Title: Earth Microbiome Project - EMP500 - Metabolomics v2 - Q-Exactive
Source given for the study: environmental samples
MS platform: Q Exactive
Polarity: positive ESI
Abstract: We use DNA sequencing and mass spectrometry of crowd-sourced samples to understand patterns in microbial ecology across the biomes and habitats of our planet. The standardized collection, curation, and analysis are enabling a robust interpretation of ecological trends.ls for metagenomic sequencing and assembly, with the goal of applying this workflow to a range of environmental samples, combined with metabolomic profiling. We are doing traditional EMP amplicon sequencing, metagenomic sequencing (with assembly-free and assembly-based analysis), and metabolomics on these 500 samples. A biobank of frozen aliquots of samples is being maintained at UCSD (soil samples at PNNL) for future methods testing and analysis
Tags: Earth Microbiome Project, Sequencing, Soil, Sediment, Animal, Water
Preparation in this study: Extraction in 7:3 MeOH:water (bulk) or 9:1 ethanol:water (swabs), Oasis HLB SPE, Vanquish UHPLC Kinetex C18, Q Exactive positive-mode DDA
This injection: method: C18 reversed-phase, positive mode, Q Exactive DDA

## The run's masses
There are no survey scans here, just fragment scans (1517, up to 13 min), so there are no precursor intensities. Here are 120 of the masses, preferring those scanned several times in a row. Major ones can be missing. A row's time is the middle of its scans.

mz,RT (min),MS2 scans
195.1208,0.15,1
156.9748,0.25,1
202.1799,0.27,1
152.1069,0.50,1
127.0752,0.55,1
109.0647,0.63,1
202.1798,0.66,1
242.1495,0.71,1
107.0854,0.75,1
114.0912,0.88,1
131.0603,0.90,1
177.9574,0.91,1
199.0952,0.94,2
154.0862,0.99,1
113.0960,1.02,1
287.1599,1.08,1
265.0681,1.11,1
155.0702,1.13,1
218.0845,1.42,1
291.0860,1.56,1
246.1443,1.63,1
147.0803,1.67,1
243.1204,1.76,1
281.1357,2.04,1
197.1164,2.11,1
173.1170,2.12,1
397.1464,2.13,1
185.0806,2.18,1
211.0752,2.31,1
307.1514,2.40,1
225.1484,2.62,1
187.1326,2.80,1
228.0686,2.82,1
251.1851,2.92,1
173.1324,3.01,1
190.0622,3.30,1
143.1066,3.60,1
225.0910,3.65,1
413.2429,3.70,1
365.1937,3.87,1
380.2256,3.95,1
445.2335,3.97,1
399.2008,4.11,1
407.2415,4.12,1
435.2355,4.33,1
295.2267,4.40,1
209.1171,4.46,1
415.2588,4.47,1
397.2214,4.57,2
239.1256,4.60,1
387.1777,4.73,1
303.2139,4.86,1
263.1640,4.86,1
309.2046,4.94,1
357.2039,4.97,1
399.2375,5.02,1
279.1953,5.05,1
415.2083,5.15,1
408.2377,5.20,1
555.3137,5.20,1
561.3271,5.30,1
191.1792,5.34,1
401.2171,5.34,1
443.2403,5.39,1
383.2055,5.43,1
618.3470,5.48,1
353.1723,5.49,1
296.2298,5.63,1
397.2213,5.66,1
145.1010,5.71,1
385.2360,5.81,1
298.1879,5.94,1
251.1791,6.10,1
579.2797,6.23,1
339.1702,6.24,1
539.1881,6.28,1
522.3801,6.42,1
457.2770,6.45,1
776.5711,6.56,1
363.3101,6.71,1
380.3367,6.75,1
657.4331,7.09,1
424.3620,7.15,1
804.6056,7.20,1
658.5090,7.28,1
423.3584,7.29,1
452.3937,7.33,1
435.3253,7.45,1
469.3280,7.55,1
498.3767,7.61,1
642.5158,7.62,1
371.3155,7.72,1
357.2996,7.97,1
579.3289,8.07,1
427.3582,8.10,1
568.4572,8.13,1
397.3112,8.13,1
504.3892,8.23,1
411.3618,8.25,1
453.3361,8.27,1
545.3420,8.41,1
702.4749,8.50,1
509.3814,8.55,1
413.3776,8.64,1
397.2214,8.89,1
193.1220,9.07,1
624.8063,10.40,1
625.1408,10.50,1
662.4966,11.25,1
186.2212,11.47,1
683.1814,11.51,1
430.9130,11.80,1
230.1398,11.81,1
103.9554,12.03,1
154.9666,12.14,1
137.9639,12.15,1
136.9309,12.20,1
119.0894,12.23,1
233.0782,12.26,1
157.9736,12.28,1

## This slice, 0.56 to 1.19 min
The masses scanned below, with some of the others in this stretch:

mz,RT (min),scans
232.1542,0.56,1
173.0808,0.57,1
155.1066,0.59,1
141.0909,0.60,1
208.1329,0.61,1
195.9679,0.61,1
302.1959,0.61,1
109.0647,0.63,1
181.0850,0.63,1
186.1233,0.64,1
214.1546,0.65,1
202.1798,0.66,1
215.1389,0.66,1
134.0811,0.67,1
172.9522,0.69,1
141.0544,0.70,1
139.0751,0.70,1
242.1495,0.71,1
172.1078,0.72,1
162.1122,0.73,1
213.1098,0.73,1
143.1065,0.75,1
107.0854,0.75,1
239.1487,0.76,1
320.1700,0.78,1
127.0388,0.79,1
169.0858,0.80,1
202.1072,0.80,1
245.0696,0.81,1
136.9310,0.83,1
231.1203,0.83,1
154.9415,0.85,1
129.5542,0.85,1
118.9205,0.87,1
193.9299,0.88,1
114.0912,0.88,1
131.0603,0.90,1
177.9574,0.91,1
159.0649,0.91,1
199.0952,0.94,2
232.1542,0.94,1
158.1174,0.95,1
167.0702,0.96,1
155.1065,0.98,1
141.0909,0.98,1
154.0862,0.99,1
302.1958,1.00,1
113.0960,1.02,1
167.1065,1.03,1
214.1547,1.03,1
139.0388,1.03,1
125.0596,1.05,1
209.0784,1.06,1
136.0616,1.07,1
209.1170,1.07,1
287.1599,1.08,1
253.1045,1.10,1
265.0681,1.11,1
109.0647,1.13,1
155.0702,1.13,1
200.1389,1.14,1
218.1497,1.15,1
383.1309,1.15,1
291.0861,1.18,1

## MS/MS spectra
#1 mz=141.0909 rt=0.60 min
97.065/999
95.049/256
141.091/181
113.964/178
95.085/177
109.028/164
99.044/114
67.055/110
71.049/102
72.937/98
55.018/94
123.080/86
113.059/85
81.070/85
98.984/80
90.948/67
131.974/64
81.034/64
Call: Peaks explained: 97.065 C6H9O+, 95.085 C7H11+, 95.049 C6H7O+. Ion formula C8H13O2+; adduct and structure open.

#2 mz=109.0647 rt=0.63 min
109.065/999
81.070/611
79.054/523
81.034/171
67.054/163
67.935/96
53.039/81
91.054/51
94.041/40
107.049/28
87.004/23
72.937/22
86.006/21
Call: Fragment formulas: 81.070 C6H9+, 81.034 C5H5O+, 79.054 C6H7+. Ion formula C7H9O+; adduct and structure open.

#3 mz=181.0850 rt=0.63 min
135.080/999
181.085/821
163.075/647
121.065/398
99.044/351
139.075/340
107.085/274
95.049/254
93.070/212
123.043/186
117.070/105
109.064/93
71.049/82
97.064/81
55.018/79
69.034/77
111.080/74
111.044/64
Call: Assigned ions: 163.075 C10H11O2+, 139.075 C8H11O2+, 135.080 C9H11O+, 121.065 C8H9O+, 107.085 C8H11+, 99.044 C5H7O2+. Ion formula C10H13O3+; adduct and structure open.

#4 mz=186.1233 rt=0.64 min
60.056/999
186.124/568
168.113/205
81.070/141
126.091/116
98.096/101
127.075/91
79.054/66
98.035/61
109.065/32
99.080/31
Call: C8H16N3O2+; most likely C8H15N3O2 as [M+H]+. No structure assigned.

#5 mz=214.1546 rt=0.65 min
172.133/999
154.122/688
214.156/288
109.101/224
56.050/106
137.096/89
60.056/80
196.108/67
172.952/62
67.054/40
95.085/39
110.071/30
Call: Ion formula C10H20N3O2+; adduct and structure open.

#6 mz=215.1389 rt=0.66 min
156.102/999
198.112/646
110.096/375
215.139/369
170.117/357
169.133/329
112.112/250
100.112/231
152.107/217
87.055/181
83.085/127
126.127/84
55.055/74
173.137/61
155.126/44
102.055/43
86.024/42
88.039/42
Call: Assigned ions: 198.112 C10H16NO3+, 156.102 C8H14NO2+. C10H19N2O3+; most likely C10H18N2O3 as [M+H]+. No structure assigned. Likely class: Carboxylic acids and derivatives.

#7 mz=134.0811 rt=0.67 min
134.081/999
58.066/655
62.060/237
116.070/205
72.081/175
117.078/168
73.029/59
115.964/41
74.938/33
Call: Assigned ions: 62.060 C2H8NO+, 58.066 C3H8N+. Ion formula C5H12NO3+; adduct and structure open.

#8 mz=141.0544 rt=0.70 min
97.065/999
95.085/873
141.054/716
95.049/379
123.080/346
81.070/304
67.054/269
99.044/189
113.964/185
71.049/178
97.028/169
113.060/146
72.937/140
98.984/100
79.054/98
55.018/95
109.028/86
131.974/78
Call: Assigned product ions: 97.065 C6H9O+, 95.049 C6H7O+, 67.054 C5H7+. C7H9O3+; most likely C7H8O3 as [M+H]+. No structure assigned.

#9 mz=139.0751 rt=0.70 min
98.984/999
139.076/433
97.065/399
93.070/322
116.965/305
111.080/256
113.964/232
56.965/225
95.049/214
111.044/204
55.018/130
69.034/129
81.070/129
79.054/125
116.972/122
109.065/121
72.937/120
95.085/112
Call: Assigned product ions: 111.080 C7H11O+, 111.044 C6H7O2+, 97.065 C6H9O+, 95.049 C6H7O+, 93.070 C7H9+, 55.018 C3H3O+. Ion formula C8H11O2+; adduct and structure open.

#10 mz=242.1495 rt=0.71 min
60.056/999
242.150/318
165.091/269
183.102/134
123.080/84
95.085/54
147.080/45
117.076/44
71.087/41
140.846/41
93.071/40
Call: Assigned product ions: 183.102 C10H15O3+, 165.091 C10H13O2+. C11H20N3O3+; most likely C11H19N3O3 as [M+H]+. No structure assigned.

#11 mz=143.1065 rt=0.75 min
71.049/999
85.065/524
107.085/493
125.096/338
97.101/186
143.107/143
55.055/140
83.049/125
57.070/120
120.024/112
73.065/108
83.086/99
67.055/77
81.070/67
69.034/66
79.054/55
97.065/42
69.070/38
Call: Assigned ions: 125.096 C8H13O+, 107.085 C8H11+, 97.101 C7H13+, 85.065 C5H9O+, 71.049 C4H7O+, 55.055 C4H7+. C8H15O2+; most likely C8H14O2 as [M+H]+. No structure assigned.

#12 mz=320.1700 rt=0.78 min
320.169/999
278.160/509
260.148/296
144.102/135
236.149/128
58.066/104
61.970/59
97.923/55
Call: Assigned ions: 278.160 C12H24NO6+, 260.148 C12H22NO5+, 236.149 C10H22NO5+, 144.102 C7H14NO2+. Ion formula probably C14H26NO7+.

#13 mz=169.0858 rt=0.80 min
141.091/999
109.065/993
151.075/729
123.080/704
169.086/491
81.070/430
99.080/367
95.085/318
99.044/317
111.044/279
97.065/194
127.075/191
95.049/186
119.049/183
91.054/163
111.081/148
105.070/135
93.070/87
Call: Assigned product ions: 141.091 C8H13O2+, 109.065 C7H9O+. Ion formula C9H13O3+; adduct and structure open.
Candidates for C9H12O3 [M+H]+, with the chance of each:
  3-methyl-2-(3-oxobutyl)-2H-furan-5-one, CC(=O)CCC1OC(=O)C=C1C (0.18)
  Epoxyoxophorone, CC1(C)CC(=O)C2OC2(C)C1=O (0.04)
  2-(3-oxobutyl)cyclopentane-1,3-dione, CC(=O)CCC1C(=O)CCC1=O (0.03)
  CC(=O)CCC1=C(C)COC1=O (in silico) (0.03)
  something else (0.72)

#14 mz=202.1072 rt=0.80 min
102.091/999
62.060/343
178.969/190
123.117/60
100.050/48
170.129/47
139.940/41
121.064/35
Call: Assigned product ions: 102.091 C5H12NO+, 62.060 C2H8NO+. Ion formula C9H16NO4+; adduct and structure open.

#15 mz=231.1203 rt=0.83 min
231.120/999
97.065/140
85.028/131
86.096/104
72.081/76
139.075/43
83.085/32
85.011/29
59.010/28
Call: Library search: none. Formula: undetermined. Low-mass fragments fit 86.096 C5H12N+, 72.081 C4H10N+. Commonly read as 86.096 (leucine or isoleucine immonium), though other structures fit.

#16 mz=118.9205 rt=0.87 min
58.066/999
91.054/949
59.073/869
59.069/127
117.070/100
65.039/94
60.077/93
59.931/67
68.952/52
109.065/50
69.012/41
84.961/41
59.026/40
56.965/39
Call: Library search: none. Formula: undetermined.

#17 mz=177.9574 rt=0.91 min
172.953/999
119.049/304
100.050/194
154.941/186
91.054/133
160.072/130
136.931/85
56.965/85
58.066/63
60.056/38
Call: Likely inorganic or metal-containing ion.

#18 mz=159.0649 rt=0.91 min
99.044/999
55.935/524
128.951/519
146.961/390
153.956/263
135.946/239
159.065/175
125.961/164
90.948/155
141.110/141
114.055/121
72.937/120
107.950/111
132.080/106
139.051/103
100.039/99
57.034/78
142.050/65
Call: Peaks explained: 99.044 C5H7O2+, 57.034 C3H5O+. Ion formula probably C7H11O4+. Much of the strong signal is not assigned to this ion.

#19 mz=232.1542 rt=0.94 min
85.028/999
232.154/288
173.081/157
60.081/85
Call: CAR 4:0, C11H21NO4, [M+H]+; acylcarnitine by its class-specific fragments.

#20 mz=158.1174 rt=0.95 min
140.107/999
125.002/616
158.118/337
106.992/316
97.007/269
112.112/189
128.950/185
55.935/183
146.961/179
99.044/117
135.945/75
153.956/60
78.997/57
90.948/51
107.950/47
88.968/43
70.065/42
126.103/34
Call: Fragment formulas: 140.107 C8H14NO+, 112.112 C7H14N+, 99.044 C5H7O2+. Ion formula C8H16NO2+; adduct and structure open. Much of the strong signal is not assigned to this ion.

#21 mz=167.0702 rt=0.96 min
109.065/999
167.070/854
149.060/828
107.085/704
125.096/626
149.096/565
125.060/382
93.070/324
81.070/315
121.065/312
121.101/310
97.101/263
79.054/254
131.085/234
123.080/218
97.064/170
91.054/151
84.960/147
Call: Assigned ions: 149.060 C9H9O2+, 109.065 C7H9O+. Ion formula C9H11O3+; adduct and structure open.

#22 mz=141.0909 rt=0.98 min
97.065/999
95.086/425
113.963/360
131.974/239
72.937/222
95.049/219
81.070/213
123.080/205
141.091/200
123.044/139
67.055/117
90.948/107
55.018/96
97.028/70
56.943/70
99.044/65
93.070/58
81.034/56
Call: Fragment formulas: 97.065 C6H9O+, 95.086 C7H11+. Ion formula C8H13O2+; adduct and structure open.

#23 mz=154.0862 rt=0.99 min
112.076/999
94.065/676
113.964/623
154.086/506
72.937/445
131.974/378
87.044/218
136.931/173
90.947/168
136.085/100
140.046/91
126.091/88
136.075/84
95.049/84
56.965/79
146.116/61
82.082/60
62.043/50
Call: Fragment formulas: 126.091 C7H12NO+, 112.076 C6H10NO+, 94.065 C6H8N+, 87.044 C4H7O2+. Ion formula C8H12NO2+; adduct and structure open.

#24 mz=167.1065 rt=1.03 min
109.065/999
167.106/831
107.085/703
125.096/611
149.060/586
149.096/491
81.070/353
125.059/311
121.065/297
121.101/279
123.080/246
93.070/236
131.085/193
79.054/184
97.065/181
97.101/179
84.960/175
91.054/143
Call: Assigned ions: 149.096 C10H13O+, 125.096 C8H13O+, 109.065 C7H9O+, 107.085 C8H11+. Ion formula C10H15O2+; adduct and structure open.

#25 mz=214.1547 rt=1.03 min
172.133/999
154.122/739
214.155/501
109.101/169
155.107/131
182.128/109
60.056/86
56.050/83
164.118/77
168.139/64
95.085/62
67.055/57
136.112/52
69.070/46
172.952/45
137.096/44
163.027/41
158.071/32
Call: Assigned product ions: 172.133 C9H18NO2+, 155.107 C9H15O2+, 154.122 C9H16NO+, 109.101 C8H13+. Ion formula C10H20N3O2+; adduct and structure open.

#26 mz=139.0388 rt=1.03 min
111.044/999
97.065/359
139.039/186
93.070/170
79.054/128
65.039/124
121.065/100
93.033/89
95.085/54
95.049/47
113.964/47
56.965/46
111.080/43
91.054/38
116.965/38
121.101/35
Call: Peaks explained: 111.044 C6H7O2+, 93.033 C6H5O+, 65.039 C5H5+. Ion formula C7H7O3+; adduct and structure open.

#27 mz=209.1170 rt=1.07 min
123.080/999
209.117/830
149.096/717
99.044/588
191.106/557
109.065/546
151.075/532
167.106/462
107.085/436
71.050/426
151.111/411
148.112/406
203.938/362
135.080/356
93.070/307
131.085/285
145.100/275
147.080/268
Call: Peaks explained: 149.096 C10H13O+, 123.080 C8H11O+, 99.044 C5H7O2+. Ion formula C12H17O3+; adduct and structure open.

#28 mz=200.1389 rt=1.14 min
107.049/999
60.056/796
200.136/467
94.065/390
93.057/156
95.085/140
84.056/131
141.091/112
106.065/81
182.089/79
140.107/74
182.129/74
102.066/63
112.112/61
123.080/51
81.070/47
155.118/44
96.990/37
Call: Ion formula probably C9H18N3O2+. This scan alone may not settle the call.

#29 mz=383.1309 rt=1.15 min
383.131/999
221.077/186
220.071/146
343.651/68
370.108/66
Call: C16H24NaO9+; most likely C16H24O9 as [M+Na]+. No structure assigned.

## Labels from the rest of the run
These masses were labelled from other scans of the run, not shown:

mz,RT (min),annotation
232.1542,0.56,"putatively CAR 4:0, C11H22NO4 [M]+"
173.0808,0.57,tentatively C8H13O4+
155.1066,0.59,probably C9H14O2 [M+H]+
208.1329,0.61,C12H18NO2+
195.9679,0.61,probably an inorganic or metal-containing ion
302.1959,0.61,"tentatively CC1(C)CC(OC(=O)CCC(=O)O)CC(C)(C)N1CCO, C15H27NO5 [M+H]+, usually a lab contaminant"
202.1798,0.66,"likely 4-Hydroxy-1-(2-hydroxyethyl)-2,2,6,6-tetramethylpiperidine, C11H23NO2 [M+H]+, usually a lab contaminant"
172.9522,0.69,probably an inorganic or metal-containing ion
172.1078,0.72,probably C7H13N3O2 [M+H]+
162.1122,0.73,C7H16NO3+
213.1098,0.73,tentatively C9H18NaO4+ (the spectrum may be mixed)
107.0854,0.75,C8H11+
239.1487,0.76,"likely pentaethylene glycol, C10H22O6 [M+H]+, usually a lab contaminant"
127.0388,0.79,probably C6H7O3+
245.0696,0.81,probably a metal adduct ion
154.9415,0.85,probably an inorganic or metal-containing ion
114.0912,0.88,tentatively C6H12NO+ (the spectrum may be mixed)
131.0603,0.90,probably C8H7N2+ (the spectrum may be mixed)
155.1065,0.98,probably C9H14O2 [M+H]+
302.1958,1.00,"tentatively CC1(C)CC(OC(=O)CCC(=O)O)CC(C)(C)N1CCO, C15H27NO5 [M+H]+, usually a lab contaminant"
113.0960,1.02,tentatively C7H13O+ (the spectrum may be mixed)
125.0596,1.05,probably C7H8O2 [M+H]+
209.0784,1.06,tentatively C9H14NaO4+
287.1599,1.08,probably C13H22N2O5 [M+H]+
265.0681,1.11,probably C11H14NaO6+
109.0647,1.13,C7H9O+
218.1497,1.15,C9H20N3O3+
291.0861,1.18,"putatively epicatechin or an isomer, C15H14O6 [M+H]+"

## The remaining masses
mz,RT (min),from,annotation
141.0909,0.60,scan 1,C8H13O2+
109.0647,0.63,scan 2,C7H9O+
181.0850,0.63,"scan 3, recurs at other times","C10H13O3+ (perhaps background, or a peak's tail)"
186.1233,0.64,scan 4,probably C8H15N3O2 [M+H]+
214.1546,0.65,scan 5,C10H20N3O2+
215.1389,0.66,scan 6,probably C10H18N2O3 [M+H]+
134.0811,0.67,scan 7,C5H12NO3+
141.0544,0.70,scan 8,probably C7H8O3 [M+H]+
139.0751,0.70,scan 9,C8H11O2+
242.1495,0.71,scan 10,probably C11H19N3O3 [M+H]+
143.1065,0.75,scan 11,probably C8H14O2 [M+H]+
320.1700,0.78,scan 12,tentatively C14H26NO7+
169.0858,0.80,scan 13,C9H13O3+
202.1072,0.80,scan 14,C9H16NO4+
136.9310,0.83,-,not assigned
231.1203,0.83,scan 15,not assigned
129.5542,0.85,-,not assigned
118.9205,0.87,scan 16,not assigned
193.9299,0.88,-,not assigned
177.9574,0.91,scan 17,probably an inorganic or metal-containing ion
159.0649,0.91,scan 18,tentatively C7H11O4+ (the spectrum may be mixed)
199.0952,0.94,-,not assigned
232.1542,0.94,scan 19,"CAR 4:0, C11H21NO4 [M+H]+"
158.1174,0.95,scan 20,probably C8H16NO2+ (the spectrum may be mixed)
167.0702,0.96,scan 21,C9H11O3+
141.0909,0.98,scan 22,C8H13O2+
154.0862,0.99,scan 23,C8H12NO2+
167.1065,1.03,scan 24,C10H15O2+
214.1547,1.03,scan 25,C10H20N3O2+
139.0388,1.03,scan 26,C7H7O3+
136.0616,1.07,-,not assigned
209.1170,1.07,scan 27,C12H17O3+
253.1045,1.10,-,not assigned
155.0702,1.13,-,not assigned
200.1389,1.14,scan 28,tentatively C9H18N3O2+
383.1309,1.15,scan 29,probably C16H24O9 [M+Na]+